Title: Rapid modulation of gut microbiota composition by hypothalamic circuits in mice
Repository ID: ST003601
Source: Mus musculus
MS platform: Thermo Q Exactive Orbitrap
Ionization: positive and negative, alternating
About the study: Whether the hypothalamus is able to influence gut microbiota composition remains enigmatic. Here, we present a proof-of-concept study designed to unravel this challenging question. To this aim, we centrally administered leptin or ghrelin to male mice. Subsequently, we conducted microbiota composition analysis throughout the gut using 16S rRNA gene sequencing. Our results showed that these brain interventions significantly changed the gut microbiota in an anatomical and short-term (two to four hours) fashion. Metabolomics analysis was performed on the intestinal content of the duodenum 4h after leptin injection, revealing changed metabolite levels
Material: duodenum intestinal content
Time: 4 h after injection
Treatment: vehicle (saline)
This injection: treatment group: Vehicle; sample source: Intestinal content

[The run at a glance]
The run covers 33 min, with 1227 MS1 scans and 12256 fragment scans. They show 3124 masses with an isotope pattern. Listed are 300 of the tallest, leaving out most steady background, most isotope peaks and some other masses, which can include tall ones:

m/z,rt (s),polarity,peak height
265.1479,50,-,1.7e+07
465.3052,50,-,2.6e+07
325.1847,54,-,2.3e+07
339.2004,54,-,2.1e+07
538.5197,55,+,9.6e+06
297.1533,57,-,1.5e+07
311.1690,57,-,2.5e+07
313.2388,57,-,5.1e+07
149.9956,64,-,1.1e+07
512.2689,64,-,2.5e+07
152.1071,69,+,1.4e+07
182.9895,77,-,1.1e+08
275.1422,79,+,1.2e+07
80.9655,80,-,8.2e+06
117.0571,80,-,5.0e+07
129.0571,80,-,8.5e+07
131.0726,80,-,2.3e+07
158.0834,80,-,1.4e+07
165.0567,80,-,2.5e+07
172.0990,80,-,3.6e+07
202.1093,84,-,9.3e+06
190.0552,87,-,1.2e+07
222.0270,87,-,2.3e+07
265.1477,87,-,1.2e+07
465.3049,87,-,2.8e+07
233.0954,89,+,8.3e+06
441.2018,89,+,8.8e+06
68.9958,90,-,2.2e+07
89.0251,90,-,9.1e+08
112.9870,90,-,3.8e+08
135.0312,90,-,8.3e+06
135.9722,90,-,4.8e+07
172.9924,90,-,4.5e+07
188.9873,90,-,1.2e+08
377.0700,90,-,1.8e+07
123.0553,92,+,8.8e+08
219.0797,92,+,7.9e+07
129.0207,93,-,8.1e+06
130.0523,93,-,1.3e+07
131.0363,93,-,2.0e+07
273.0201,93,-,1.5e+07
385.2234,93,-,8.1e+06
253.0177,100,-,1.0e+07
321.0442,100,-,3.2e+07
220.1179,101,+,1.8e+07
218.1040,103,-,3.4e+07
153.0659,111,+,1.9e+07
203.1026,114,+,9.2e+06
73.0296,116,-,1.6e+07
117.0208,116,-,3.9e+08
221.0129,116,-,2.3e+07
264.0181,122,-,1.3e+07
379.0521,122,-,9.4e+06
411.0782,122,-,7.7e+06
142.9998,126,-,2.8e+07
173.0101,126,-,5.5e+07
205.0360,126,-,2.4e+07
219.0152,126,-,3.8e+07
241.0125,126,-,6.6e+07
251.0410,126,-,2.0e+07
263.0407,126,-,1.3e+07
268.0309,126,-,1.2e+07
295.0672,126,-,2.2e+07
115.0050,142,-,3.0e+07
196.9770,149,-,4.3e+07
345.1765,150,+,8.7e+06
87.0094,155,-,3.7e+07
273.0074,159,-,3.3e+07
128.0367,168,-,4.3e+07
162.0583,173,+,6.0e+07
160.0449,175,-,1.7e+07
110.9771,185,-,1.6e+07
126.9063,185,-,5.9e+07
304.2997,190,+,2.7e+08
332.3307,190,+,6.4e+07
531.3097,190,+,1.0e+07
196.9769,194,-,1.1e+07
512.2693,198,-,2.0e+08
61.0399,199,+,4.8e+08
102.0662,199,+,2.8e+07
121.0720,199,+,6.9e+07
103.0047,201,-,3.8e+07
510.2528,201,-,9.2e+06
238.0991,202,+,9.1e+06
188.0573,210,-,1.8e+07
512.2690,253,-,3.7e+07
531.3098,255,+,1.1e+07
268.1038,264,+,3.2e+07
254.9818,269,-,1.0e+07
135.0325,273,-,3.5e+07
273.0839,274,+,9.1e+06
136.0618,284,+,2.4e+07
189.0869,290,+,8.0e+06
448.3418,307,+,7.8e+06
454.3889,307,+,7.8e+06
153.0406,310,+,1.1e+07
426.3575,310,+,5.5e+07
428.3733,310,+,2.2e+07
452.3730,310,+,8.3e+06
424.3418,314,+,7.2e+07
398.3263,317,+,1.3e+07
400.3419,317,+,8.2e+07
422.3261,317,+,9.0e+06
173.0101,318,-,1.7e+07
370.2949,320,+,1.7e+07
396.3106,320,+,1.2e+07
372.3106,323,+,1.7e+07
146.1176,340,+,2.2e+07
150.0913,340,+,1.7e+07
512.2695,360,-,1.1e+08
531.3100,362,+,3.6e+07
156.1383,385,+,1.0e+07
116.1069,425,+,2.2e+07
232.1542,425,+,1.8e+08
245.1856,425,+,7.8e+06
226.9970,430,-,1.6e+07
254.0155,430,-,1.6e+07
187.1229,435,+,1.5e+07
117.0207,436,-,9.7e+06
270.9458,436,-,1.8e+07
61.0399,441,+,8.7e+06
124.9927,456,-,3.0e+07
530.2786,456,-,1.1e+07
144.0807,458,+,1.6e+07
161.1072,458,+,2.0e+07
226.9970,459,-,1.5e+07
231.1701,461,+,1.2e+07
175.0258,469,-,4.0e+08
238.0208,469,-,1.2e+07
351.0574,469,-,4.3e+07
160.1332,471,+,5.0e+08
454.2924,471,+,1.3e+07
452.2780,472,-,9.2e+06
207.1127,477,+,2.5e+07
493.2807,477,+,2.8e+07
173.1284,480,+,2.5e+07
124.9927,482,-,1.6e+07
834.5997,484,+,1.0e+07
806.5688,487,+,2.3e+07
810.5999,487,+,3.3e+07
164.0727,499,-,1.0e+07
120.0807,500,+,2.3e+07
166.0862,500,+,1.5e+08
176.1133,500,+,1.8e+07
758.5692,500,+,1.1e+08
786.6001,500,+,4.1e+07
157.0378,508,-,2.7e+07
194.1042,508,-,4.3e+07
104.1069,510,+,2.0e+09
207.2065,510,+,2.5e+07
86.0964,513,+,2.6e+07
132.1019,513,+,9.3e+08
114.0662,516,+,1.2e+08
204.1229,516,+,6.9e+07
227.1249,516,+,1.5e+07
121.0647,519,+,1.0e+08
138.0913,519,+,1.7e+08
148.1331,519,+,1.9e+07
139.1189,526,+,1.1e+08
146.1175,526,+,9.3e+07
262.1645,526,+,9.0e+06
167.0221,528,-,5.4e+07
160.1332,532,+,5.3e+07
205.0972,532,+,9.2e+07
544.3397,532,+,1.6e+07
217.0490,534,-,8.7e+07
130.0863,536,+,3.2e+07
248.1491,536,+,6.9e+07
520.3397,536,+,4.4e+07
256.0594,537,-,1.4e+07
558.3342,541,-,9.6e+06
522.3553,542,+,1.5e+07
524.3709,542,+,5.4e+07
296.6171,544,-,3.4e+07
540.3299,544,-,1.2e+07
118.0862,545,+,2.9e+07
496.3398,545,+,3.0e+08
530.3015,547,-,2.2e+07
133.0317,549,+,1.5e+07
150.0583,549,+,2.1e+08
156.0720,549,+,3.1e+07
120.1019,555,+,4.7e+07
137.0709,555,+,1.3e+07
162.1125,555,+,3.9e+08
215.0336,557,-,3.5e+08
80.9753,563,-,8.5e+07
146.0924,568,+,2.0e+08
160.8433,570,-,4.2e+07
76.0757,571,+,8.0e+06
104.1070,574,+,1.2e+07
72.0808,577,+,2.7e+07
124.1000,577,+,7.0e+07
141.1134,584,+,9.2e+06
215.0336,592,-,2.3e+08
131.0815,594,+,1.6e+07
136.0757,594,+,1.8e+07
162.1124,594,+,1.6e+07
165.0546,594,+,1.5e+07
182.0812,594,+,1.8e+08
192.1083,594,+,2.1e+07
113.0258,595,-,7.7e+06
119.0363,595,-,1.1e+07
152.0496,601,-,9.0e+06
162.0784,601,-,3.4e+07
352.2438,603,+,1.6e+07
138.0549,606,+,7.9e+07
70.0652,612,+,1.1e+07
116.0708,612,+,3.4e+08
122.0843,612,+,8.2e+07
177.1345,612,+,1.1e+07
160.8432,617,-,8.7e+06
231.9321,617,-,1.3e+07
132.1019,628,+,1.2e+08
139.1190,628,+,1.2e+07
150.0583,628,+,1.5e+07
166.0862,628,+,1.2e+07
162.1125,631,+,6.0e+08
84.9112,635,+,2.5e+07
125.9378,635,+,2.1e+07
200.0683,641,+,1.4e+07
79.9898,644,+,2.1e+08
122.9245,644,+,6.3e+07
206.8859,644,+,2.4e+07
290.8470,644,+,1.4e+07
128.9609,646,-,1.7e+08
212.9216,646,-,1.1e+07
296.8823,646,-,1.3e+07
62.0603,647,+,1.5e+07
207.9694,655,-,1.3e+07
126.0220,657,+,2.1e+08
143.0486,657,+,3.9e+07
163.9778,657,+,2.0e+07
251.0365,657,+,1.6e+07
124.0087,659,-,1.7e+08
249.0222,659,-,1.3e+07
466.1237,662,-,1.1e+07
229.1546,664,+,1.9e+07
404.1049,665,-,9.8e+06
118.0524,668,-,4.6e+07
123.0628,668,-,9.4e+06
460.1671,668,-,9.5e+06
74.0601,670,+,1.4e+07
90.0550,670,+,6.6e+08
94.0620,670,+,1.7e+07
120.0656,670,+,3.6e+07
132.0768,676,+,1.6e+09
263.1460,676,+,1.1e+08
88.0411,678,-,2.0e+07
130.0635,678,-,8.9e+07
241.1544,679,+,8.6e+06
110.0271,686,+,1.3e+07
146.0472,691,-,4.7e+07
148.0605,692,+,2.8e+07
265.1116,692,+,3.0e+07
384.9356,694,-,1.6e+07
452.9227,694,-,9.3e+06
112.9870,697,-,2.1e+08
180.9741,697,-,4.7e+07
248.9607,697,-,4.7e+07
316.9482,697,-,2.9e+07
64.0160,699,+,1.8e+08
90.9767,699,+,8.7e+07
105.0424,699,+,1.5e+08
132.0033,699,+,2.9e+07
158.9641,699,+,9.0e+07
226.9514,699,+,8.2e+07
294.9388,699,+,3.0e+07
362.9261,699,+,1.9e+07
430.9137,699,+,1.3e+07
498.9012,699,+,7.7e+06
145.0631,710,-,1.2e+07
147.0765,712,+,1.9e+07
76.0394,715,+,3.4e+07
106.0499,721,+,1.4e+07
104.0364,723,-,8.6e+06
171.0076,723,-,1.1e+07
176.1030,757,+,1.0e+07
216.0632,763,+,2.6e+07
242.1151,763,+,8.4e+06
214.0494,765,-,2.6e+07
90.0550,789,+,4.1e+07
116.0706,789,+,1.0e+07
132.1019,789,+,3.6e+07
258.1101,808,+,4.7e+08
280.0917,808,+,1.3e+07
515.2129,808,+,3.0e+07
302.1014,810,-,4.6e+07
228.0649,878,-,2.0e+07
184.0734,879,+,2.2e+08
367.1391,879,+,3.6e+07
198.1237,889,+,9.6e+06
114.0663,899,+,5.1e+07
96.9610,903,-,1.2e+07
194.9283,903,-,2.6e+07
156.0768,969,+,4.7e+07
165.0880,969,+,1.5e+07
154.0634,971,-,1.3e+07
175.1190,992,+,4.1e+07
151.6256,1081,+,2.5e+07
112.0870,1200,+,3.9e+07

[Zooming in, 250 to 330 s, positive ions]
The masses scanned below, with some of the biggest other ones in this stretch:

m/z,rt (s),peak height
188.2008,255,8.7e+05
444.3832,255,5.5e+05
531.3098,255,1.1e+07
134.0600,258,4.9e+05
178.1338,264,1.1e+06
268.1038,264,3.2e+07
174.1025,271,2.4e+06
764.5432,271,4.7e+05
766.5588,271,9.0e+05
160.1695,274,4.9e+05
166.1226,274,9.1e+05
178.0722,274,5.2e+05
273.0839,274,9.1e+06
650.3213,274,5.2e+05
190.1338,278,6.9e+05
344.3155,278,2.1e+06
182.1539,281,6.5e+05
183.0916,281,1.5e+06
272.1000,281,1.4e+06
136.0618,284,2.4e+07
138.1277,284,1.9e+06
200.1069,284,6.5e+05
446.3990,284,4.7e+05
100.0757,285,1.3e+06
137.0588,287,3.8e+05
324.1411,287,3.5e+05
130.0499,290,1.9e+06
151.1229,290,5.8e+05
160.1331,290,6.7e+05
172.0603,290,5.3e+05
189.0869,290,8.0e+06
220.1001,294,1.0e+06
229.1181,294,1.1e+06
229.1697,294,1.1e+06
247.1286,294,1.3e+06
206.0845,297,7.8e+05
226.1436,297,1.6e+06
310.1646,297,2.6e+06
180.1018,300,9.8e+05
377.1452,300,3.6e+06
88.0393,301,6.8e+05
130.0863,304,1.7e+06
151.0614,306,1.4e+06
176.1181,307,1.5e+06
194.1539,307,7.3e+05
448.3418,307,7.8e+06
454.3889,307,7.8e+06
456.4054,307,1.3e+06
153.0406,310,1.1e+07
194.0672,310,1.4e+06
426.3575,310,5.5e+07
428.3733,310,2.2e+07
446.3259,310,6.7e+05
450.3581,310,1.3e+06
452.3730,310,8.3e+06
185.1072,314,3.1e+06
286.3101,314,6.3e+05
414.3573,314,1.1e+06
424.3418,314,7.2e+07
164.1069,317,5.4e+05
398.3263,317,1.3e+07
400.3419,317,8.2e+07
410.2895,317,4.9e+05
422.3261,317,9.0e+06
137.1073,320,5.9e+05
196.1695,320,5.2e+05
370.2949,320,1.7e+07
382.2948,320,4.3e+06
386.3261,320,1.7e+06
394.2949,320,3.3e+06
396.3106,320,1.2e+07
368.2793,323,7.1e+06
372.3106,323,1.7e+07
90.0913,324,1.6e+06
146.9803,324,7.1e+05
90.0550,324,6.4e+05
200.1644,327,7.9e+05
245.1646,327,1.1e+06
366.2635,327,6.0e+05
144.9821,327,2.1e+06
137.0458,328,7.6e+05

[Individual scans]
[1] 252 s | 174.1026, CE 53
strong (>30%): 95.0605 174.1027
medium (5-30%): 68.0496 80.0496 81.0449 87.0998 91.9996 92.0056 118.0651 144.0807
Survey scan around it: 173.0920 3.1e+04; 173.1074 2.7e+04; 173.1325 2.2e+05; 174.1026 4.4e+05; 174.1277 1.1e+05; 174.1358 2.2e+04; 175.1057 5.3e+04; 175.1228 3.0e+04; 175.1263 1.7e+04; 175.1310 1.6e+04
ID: The ion is C10H12N3+. Confidence 0.98.
Assigned peaks: m/z 174.1027 C10H12N3+ (precursor); m/z 118.0651 C8H8N+ (loss of C2H4N2); m/z 95.0605 C5H7N2+ (loss of C5H5N); m/z 81.0449 C4H5N2+ (loss of C6H7N); m/z 80.0496 C5H6N+ (loss of C5H6N2); m/z 68.0496 C4H6N+

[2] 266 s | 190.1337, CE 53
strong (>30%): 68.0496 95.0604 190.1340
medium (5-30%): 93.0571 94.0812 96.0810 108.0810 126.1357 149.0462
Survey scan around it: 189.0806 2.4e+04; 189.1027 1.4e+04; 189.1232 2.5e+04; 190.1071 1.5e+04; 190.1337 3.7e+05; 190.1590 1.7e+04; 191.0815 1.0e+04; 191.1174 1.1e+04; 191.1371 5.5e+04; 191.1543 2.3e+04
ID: Ion C11H16N3+, likely [M+H]+ of C11H15N3; structure open. Confidence 0.99.
Assigned peaks: m/z 190.1340 C11H16N3+ (precursor); m/z 108.0810 C7H10N+ (loss of C4H6N2); m/z 96.0810 C6H10N+ (loss of C5H6N2); m/z 95.0604 C5H7N2+ (loss of C6H9N); m/z 68.0496 C4H6N+
Possible structures for C11H15N3 [M+H]+ (probability): 5-[2-(2,5-dimethylpyrrol-1-yl)ethyl]-1H-imidazole, Cc1ccc(C)n1CCc1cnc[nH]1 (0.46); not listed (0.54)

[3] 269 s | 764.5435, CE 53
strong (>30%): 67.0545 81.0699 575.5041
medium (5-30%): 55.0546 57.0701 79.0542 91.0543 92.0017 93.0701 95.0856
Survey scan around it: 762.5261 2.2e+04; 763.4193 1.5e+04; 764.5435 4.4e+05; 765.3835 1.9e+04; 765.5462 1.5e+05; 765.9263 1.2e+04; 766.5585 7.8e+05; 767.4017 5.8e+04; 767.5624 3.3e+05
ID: Level 3: PG 34:2 | C40H75O10P | [M+NH4]+. Sum composition; the individual chains are not resolved.
Assigned peaks: m/z 575.5041 C37H67O4+; m/z 95.0856 C7H11+; m/z 93.0701 C7H9+; m/z 91.0543 C7H7+; m/z 81.0699 C6H9+; m/z 79.0542 C6H7+; m/z 67.0545 C5H7+; m/z 57.0701 C4H9+; m/z 55.0546 C4H7+

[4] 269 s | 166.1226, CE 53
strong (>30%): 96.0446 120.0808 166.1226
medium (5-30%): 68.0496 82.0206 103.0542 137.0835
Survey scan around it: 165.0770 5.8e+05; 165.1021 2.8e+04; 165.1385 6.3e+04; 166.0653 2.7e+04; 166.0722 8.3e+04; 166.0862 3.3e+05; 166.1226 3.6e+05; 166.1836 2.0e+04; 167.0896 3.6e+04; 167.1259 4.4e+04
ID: The ion is C10H16NO+. Confidence 0.99.
Assigned peaks: m/z 166.1226 C10H16NO+ (precursor); m/z 137.0835 C8H11NO+•; m/z 120.0808 C8H10N+ (loss of C2H6O); m/z 103.0542 C8H7+; m/z 96.0446 C5H6NO+ (loss of C5H10); m/z 68.0496 C4H6N+ (loss of C6H10O)

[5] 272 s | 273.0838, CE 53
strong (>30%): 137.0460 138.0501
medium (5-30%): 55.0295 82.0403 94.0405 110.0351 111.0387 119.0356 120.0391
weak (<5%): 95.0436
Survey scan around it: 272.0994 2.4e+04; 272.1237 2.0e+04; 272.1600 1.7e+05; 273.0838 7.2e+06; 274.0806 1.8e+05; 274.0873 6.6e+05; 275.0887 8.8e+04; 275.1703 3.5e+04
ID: Best ion formula, uncertain: C10H9N8O2+. Confidence 0.55.
Assigned peaks: m/z 137.0460 C5H5N4O+; m/z 119.0356 C5H3N4+; m/z 110.0351 C4H4N3O+; m/z 94.0405 C4H4N3+; m/z 82.0403 C3H4N3+; m/z 55.0295 C2H3N2+

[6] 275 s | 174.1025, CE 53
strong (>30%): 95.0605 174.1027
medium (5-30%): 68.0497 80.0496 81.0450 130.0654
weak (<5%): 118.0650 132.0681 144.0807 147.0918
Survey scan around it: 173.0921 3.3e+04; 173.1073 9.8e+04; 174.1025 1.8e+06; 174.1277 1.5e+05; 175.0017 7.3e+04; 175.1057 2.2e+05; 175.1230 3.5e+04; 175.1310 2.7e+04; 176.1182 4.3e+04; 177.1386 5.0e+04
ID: Ion C10H12N3+, likely [M+H]+ of C10H11N3; structure open. Confidence 0.71.
Assigned peaks: m/z 174.1027 C10H12N3+ (precursor); m/z 147.0918 C9H11N2+ (loss of HCN); m/z 130.0654 C9H8N+ (loss of CH4N2); m/z 118.0650 C8H8N+ (loss of C2H4N2); m/z 95.0605 C5H7N2+ (loss of C5H5N); m/z 81.0450 C4H5N2+ (loss of C6H7N); m/z 80.0496 C5H6N+ (loss of C5H6N2); m/z 68.0497 C4H6N+

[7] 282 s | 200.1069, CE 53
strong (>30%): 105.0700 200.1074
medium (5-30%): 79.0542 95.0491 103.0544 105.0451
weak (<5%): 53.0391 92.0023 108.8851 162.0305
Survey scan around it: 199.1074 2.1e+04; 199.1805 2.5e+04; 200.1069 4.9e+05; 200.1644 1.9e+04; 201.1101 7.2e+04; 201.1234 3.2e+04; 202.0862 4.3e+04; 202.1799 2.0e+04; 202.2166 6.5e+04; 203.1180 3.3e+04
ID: The ion is C13H14NO+. Confidence 0.99.
Assigned peaks: m/z 200.1074 C13H14NO+ (precursor); m/z 105.0700 C8H9+ (loss of C5H5NO); m/z 103.0544 C8H7+ (loss of C5H7NO); m/z 95.0491 C6H7O+; m/z 79.0542 C6H7+

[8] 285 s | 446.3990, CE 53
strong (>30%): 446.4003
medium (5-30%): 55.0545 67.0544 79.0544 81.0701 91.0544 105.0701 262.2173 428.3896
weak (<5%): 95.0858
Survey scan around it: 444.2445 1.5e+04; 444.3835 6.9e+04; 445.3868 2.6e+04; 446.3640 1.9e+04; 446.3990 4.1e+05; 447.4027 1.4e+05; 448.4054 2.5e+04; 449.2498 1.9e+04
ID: Formula only (level 4): C29H51NO2, [M+H]+.
Assigned peaks: m/z 446.4003 C29H52NO2+ (precursor); m/z 428.3896 C29H50NO+ (loss of H2O); m/z 262.2173 C17H28NO+; m/z 105.0701 C8H9+; m/z 95.0858 C7H11+; m/z 91.0544 C7H7+; m/z 81.0701 C6H9+; m/z 79.0544 C6H7+; m/z 67.0544 C5H7+; m/z 55.0545 C4H7+

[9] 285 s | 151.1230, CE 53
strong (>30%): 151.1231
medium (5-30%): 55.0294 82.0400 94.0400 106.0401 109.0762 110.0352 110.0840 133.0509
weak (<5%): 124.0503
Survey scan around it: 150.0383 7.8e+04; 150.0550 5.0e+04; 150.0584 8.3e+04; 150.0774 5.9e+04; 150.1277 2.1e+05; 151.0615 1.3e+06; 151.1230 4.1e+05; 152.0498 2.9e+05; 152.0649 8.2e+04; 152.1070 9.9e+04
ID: Best ion formula, uncertain: C9H15N2+. The call may need more than this one scan. The spectrum may be mixed.

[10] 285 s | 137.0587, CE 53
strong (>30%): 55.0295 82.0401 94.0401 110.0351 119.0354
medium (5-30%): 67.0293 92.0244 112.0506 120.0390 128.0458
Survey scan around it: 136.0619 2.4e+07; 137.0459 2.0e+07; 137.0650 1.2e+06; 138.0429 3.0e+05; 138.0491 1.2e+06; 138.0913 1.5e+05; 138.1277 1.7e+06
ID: Small ions: 110.0351 C4H4N3O+, 94.0401 C4H4N3+, 92.0244 C4H2N3+, 82.0401 C3H4N3+, 67.0293 C3H3N2+. The spectrum may be mixed.

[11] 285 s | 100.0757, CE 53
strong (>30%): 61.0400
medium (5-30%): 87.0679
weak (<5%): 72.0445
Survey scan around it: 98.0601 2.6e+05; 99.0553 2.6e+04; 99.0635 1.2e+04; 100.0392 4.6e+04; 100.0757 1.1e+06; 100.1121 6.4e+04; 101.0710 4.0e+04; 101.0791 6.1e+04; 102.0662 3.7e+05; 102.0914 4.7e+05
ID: Ion C5H10NO+, likely [M+H]+ of C5H9NO; structure open. Much of the strong signal is not assigned to this ion.

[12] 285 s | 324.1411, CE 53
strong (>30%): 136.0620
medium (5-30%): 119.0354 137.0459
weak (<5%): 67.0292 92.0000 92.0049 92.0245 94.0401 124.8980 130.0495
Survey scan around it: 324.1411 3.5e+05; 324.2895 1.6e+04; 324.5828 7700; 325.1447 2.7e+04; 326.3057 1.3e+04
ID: Ion C12H18N7O4+, likely [M+H]+ of C12H17N7O4; structure open. Confidence 0.72.
Assigned peaks: m/z 137.0459 C5H5N4O+; m/z 136.0620 C5H6N5+; m/z 119.0354 C5H3N4+
Possible structures for C12H17N7O4 [M+H]+ (probability): CON=CC(CO)OC(C=NOC)n1cnc2c(N)ncnc21 (0.11); CNC(=O)NC1C(CO)OC(n2cnc3c(N)ncnc32)C1O (0.03); not listed (0.86)

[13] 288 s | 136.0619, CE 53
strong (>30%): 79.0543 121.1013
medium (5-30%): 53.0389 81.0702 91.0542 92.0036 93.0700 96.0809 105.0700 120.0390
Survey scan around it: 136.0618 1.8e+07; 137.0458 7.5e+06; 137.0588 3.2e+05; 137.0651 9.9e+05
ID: The ion is C5H6N5+. A better scan would help confirm this. Much of the strong signal is not assigned to this ion.

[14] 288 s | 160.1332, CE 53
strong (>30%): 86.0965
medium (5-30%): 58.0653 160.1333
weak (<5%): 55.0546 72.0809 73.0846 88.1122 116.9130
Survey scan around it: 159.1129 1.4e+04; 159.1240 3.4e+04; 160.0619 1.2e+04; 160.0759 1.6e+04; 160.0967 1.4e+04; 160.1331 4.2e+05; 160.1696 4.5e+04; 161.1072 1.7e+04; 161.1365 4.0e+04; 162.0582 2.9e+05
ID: The ion is C8H18NO2+. A better scan would help confirm this. Confidence 0.97.
Assigned peaks: m/z 160.1333 C8H18NO2+ (precursor); m/z 86.0965 C5H12N+ (loss of C3H6O2); m/z 58.0653 C3H8N+

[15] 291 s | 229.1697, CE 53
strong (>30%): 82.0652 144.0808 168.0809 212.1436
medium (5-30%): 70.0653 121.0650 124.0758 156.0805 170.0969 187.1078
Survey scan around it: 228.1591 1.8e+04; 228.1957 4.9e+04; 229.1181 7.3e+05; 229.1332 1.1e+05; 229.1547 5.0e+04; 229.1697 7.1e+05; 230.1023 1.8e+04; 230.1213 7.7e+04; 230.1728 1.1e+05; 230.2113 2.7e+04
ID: [M+H]+ of C15H20N2; best candidate, uncertain: Indalpine, c1ccc2c(CCC3CCNCC3)c[nH]c2c1. Confidence 0.50. Class: Indoles and derivatives. The spectrum may be mixed.
Assigned peaks: m/z 212.1436 C15H18N+ (loss of NH3); m/z 170.0969 C12H12N+ (loss of C3H9N); m/z 156.0805 C11H10N+ (loss of C4H11N); m/z 144.0808 C10H10N+ (loss of C5H11N); m/z 82.0652 C5H8N+; m/z 70.0653 C4H8N+
Possible structures for C15H20N2 [M+H]+ (probability): Indalpine, c1ccc2c(CCC3CCNCC3)c[nH]c2c1 (0.50); not listed (0.50)

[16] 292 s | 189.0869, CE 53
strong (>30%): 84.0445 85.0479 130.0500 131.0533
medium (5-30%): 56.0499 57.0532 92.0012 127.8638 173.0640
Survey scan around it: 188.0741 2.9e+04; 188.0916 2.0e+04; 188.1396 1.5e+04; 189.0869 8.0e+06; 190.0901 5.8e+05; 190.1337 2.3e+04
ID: The ion is C7H13N2O4+. Much of the strong signal is not assigned to this ion.

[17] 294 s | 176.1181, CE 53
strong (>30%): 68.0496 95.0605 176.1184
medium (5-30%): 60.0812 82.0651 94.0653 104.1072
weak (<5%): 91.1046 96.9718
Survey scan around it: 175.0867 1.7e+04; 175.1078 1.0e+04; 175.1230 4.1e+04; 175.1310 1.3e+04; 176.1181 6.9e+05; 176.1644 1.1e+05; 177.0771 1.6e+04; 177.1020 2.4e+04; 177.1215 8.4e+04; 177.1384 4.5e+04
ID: Ion C10H14N3+, likely [M+H]+ of C10H13N3; structure open. Confidence 0.89.
Assigned peaks: m/z 176.1184 C10H14N3+ (precursor); m/z 95.0605 C5H7N2+ (loss of C5H7N); m/z 94.0653 C6H8N+ (loss of C4H6N2); m/z 82.0651 C5H8N+ (loss of C5H6N2); m/z 68.0496 C4H6N+; m/z 60.0812 C3H10N+

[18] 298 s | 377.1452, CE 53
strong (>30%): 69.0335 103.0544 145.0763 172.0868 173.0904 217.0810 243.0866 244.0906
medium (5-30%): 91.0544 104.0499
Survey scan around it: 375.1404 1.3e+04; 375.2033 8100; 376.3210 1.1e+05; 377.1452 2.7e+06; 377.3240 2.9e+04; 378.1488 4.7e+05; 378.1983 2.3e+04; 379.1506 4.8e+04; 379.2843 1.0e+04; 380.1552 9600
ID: The ion is C17H21N4O6+. Confidence 0.99. Class: Pteridines and derivatives.
Assigned peaks: m/z 243.0866 C11H15O6+; m/z 172.0868 C10H10N3+; m/z 145.0763 C9H9N2+; m/z 104.0499 C7H6N+; m/z 103.0544 C8H7+; m/z 91.0544 C7H7+; m/z 69.0335 C4H5O+

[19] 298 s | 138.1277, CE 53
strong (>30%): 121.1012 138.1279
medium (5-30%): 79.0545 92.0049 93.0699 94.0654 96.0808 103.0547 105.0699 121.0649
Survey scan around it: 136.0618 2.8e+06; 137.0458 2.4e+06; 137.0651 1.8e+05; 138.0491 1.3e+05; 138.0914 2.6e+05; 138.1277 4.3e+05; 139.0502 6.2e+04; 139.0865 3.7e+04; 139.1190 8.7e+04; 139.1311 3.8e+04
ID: The ion is C9H16N+. Confidence 1.00.
Assigned peaks: m/z 138.1279 C9H16N+ (precursor); m/z 121.1012 C9H13+ (loss of NH3); m/z 96.0808 C6H10N+ (loss of C3H6); m/z 94.0654 C6H8N+ (loss of C3H8); m/z 93.0699 C7H9+ (loss of C2H7N); m/z 79.0545 C6H7+ (loss of C3H9N)

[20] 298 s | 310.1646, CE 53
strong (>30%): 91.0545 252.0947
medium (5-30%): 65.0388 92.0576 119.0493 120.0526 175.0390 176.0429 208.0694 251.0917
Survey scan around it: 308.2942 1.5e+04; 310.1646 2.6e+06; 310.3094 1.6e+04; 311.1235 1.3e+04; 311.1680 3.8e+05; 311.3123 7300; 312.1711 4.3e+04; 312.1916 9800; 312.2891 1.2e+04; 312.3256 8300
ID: Best ion formula, uncertain: C16H24NO5+. Much of the strong signal is not assigned to this ion.

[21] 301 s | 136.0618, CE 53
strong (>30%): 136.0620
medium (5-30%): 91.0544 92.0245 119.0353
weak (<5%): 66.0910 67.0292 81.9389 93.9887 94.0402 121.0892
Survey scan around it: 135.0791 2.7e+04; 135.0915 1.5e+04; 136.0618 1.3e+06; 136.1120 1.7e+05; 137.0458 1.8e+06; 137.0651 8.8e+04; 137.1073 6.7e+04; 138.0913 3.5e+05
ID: The ion is C5H6N5+. Confidence 1.00. Class: Imidazopyrimidines.
Assigned peaks: m/z 136.0620 C5H6N5+ (precursor); m/z 119.0353 C5H3N4+ (loss of NH3); m/z 94.0402 C4H4N3+ (loss of CH2N2); m/z 92.0245 C4H2N3+ (loss of CH4N2); m/z 67.0292 C3H3N2+ (loss of C2H3N3)

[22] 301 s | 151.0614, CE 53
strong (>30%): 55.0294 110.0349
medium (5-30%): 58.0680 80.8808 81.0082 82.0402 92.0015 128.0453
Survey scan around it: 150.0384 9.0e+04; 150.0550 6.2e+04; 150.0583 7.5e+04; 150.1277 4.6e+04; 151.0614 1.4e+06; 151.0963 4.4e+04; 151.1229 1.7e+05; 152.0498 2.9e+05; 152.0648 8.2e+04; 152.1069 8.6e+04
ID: The ion is C6H7N4O+. Confidence 0.99. Class: Imidazopyrimidines.
Assigned peaks: m/z 110.0349 C4H4N3O+ (loss of C2H3N); m/z 92.0015 C4N2O+•; m/z 82.0402 C3H4N3+ (loss of C3H3NO); m/z 81.0082 C3HN2O+ (loss of C3H6N2); m/z 55.0294 C2H3N2+ (loss of C4H4N2O)

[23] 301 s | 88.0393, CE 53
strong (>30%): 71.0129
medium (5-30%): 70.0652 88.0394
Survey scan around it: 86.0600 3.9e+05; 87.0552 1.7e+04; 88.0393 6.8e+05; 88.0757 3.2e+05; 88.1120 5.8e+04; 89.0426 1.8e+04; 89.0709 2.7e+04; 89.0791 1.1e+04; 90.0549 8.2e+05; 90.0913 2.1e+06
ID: The ion is C3H6NO2+. Confidence 1.00.
Assigned peaks: m/z 88.0394 C3H6NO2+ (precursor); m/z 71.0129 C3H3O2+ (loss of NH3)

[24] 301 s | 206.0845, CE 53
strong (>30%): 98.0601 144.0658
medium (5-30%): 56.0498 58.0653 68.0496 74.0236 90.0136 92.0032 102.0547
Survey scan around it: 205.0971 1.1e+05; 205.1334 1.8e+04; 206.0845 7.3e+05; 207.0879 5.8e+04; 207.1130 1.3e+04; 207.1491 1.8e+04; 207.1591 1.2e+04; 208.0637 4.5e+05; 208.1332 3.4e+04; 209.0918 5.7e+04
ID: Likely [(3S)-3-acetamido-3-carboxypropyl]-dimethylsulfanium, CC(=O)NC(CC[S+](C)C)C(=O)O (C8H16NO3S, [M]+). Confidence 0.75. Class: Carboxylic acids and derivatives.
Assigned peaks: m/z 144.0658 C6H10NO3+ from *CCC(NC(C)=O)C(=O)O; m/z 102.0547 C4H8NO2+; m/z 98.0601 C5H8NO+; m/z 74.0236 C2H4NO2+; m/z 68.0496 C4H6N+; m/z 58.0653 C3H8N+; m/z 56.0498 C3H6N+
Possible structures for C8H16NO3S [M]+ (probability): [(3S)-3-acetamido-3-carboxypropyl]-dimethylsulfanium, CC(=O)NC(CC[S+](C)C)C(=O)O (0.75); not listed (0.25)

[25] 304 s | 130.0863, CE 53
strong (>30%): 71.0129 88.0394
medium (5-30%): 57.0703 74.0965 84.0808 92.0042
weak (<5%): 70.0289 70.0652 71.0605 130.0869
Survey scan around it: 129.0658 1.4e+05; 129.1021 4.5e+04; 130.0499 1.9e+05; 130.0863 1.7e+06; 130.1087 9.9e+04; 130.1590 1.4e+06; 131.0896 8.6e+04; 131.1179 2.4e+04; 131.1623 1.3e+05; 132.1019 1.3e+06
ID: Ion C6H12NO2+, likely [M+H]+ of C6H11NO2; structure open. Confidence 0.95.
Assigned peaks: m/z 130.0869 C6H12NO2+ (precursor); m/z 88.0394 C3H6NO2+ (loss of C3H6); m/z 84.0808 C5H10N+ (loss of CH2O2); m/z 74.0965 C4H12N+ (loss of C2O2); m/z 71.0129 C3H3O2+ (loss of C3H9N); m/z 70.0652 C4H8N+ (loss of C2H4O2); m/z 57.0703 C4H9+ (loss of C2H3NO2)
Possible structures for C6H11NO2 [M+H]+ (probability): CC(C)NC(=O)C=CO (in silico) (0.09); 3-propoxyprop-2-enamide, CCCOC=CC(N)=O (0.03); 3-hydroxy-N-propylprop-2-enamide, CCCNC(=O)C=CO (0.03); not listed (0.85)

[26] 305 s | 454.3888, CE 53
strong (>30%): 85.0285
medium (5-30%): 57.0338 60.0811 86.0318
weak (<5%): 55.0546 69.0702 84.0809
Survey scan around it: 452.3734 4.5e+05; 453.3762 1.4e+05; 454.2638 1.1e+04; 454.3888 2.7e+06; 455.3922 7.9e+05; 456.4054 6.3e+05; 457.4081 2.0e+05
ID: The ion is C27H52NO4+. Confidence 1.00. Class: Fatty Acyls.
Assigned peaks: m/z 85.0285 C4H5O2+; m/z 84.0809 C5H10N+; m/z 60.0811 C3H10N+; m/z 57.0338 C3H5O+; m/z 55.0546 C4H7+

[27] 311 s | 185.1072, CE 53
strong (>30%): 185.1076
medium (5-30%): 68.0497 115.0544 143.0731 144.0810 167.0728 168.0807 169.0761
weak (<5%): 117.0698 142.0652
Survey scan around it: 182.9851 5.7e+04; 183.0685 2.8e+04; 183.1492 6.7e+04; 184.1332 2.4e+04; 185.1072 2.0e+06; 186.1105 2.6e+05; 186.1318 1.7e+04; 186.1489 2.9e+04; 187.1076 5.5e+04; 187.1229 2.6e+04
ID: Tentative: Harmalan (C12H12N2, [M+H]+), CC1=NCCc2c1[nH]c1ccccc21, or a close isomer. Compound class: Harmala alkaloids.
Assigned peaks: m/z 185.1076 C12H13N2+ (precursor); m/z 169.0761 C11H9N2+ (loss of CH4); m/z 168.0807 C12H10N+ (loss of NH3); m/z 167.0728 C12H9N+•; m/z 144.0810 C10H10N+ (loss of C2H3N); m/z 143.0731 C10H9N+•; m/z 142.0652 C10H8N+ (loss of C2H5N); m/z 117.0698 C9H9+ (loss of C3H4N2); m/z 115.0544 C9H7+ (loss of C3H6N2)

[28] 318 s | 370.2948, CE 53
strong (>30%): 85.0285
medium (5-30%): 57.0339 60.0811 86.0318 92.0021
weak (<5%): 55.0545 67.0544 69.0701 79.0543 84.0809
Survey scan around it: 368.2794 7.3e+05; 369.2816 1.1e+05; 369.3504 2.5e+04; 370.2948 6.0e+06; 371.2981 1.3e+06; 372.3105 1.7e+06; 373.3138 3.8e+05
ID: Ion C21H40NO4+, likely [M]+ of C21H40NO4; structure open. Confidence 0.85. Class: Fatty Acyls.
Assigned peaks: m/z 85.0285 C4H5O2+; m/z 60.0811 C3H10N+; m/z 57.0339 C3H5O+; m/z 55.0545 C4H7+

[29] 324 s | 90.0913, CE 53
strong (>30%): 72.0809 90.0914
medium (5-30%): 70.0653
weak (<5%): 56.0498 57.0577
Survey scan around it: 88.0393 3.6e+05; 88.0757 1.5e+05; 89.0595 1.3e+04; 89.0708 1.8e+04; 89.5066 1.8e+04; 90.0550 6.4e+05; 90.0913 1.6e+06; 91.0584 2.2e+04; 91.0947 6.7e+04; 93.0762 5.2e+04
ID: Likely Dimethylethanolamine, CN(C)CCO (C4H11NO, [M+H]+). Confidence 0.77. Class: Organonitrogen compounds.
Assigned peaks: m/z 90.0914 C4H12NO+ (precursor); m/z 72.0809 C4H10N+ (loss of H2O)
Possible structures for C4H11NO [M+H]+ (probability): Dimethylethanolamine, CN(C)CCO (0.77); not listed (0.23)

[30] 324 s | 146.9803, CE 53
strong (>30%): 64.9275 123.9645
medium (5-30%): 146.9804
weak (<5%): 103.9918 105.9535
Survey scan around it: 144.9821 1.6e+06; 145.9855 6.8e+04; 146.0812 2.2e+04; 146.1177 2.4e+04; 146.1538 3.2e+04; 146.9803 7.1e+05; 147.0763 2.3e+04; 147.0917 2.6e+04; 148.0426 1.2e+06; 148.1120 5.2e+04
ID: Likely inorganic or metal-containing ion. Confidence 0.80.

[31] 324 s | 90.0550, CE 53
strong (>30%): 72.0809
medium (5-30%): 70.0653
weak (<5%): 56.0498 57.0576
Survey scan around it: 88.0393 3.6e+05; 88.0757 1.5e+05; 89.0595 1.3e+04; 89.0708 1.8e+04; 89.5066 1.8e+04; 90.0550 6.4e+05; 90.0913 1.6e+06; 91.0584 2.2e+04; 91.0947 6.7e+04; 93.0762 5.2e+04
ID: The ion is C3H8NO2+. Much of the strong signal is not assigned to this ion. The spectrum may be mixed.

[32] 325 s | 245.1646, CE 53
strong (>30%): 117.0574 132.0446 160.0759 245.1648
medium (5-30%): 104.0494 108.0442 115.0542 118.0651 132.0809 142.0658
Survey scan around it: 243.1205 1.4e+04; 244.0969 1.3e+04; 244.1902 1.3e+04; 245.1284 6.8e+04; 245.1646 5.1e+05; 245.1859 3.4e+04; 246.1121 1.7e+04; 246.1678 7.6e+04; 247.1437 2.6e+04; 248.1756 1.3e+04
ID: Ion C15H21N2O+, likely [M+H]+ of C15H20N2O; structure open. Confidence 0.98.
Assigned peaks: m/z 245.1648 C15H21N2O+ (precursor); m/z 160.0759 C10H10NO+ (loss of C5H11N); m/z 142.0658 C10H8N+; m/z 132.0809 C9H10N+; m/z 132.0446 C8H6NO+; m/z 118.0651 C8H8N+; m/z 117.0574 C8H7N+•; m/z 115.0542 C9H7+; m/z 108.0442 C6H6NO+; m/z 104.0494 C7H6N+
Possible structures for C15H20N2O [M+H]+ (probability): 2'-(2-methylpropyl)spiro[1H-indole-3,3'-pyrrolidine]-2-one, CC(C)CC1NCCC12C(=O)Nc1ccccc12 (in silico) (0.08); 2'-tert-butylspiro[1H-indole-3,3'-pyrrolidine]-2-one, CC(C)(C)C1NCCC12C(=O)Nc1ccccc12 (0.06); not listed (0.86)

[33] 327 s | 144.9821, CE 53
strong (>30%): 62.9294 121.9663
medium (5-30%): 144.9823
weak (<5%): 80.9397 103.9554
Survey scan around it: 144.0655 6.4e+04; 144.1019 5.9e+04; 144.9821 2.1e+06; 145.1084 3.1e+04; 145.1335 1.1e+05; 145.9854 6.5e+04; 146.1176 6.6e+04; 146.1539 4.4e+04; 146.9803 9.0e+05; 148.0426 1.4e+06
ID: Likely inorganic or metal-containing ion. Confidence 0.80.

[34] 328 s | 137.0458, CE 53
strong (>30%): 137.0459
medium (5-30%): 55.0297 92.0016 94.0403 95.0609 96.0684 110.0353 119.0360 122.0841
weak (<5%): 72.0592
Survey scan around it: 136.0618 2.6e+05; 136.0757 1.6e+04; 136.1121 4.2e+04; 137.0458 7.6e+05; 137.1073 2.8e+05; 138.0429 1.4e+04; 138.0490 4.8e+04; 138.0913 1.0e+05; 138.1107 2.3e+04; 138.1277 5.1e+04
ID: The ion is C5H5N4O+. Confidence 0.98. Class: Imidazopyrimidines. A better scan would help confirm this.
Assigned peaks: m/z 137.0459 C5H5N4O+ (precursor); m/z 119.0360 C5H3N4+ (loss of H2O); m/z 110.0353 C4H4N3O+ (loss of HCN); m/z 94.0403 C4H4N3+ (loss of HNCO); m/z 92.0016 C4N2O+•; m/z 55.0297 C2H3N2+ (loss of C3H2N2O)

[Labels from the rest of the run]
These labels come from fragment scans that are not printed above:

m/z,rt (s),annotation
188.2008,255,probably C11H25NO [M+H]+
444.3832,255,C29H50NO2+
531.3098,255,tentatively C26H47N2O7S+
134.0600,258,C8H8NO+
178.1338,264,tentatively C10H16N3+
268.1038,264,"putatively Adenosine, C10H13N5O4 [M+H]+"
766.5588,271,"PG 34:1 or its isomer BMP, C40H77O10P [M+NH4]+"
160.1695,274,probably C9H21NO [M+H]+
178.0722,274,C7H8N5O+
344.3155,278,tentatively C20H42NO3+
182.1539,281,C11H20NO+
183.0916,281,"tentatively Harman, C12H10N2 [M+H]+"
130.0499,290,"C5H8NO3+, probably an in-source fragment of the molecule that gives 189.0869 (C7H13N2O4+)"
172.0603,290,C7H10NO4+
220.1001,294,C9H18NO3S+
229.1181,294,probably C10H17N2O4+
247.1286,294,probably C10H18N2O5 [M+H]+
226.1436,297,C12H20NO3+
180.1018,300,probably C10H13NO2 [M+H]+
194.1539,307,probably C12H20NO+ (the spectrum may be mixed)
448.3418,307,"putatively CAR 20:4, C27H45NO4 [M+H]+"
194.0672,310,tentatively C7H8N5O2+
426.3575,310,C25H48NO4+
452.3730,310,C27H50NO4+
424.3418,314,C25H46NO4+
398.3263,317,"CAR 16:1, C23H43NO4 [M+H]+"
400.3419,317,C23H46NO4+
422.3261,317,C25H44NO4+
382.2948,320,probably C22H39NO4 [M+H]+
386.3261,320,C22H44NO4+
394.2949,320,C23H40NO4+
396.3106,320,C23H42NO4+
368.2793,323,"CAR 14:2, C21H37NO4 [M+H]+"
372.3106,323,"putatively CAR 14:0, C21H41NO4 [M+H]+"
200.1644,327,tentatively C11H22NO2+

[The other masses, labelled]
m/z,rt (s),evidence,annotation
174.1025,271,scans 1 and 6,probably C10H11N3 [M+H]+
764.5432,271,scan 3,"PG 34:2 or its isomer BMP, C40H75O10P [M+NH4]+"
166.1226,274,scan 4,C10H16NO+
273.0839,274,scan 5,tentatively C10H9N8O2+
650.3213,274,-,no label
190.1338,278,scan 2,probably C11H15N3 [M+H]+
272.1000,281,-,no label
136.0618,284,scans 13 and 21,probably C5H6N5+ (the spectrum may be mixed)
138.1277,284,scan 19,C9H16N+
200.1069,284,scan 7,C13H14NO+
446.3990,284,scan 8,probably C29H51NO2 [M+H]+
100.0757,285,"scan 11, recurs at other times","probably C5H9NO [M+H]+ (the spectrum may be mixed) (perhaps background, or a peak's tail)"
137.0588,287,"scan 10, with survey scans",probably an isotope peak of 136.0618
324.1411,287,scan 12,probably C12H17N7O4 [M+H]+
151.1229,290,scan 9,tentatively C9H15N2+ (the spectrum may be mixed)
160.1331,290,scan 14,probably C8H18NO2+
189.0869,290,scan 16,probably C7H13N2O4+ (the spectrum may be mixed)
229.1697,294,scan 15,"tentatively Indalpine, C15H20N2 [M+H]+ (the spectrum may be mixed)"
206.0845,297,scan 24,"likely [(3S)-3-acetamido-3-carboxypropyl]-dimethylsulfanium, C8H16NO3S [M]+"
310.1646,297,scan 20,tentatively C16H24NO5+ (the spectrum may be mixed)
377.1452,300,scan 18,C17H21N4O6+
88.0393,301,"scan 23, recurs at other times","C3H6NO2+ (perhaps background, or a peak's tail)"
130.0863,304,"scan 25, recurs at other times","probably C6H11NO2 [M+H]+ (perhaps background, or a peak's tail)"
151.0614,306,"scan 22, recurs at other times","C6H7N4O+ (perhaps background, or a peak's tail)"
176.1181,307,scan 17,probably C10H13N3 [M+H]+
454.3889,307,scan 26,C27H52NO4+
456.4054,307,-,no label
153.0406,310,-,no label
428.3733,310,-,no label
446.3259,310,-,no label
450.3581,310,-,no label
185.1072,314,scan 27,"tentatively Harmalan or an isomer, C12H12N2 [M+H]+"
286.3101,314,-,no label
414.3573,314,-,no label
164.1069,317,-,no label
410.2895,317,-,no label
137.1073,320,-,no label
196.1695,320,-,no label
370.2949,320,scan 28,probably C21H40NO4 [M]+
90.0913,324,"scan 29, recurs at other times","likely Dimethylethanolamine, C4H11NO [M+H]+ (perhaps background, or a peak's tail)"
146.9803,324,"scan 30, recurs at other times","probably an inorganic or metal-containing ion (perhaps background, or a peak's tail)"
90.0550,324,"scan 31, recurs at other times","probably C3H8NO2+ (the spectrum may be mixed) (perhaps background, or a peak's tail)"
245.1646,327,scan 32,probably C15H20N2O [M+H]+
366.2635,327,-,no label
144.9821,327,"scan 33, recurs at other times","probably an inorganic or metal-containing ion (perhaps background, or a peak's tail)"
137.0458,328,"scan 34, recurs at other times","probably C5H5N4O+ (perhaps background, or a peak's tail)"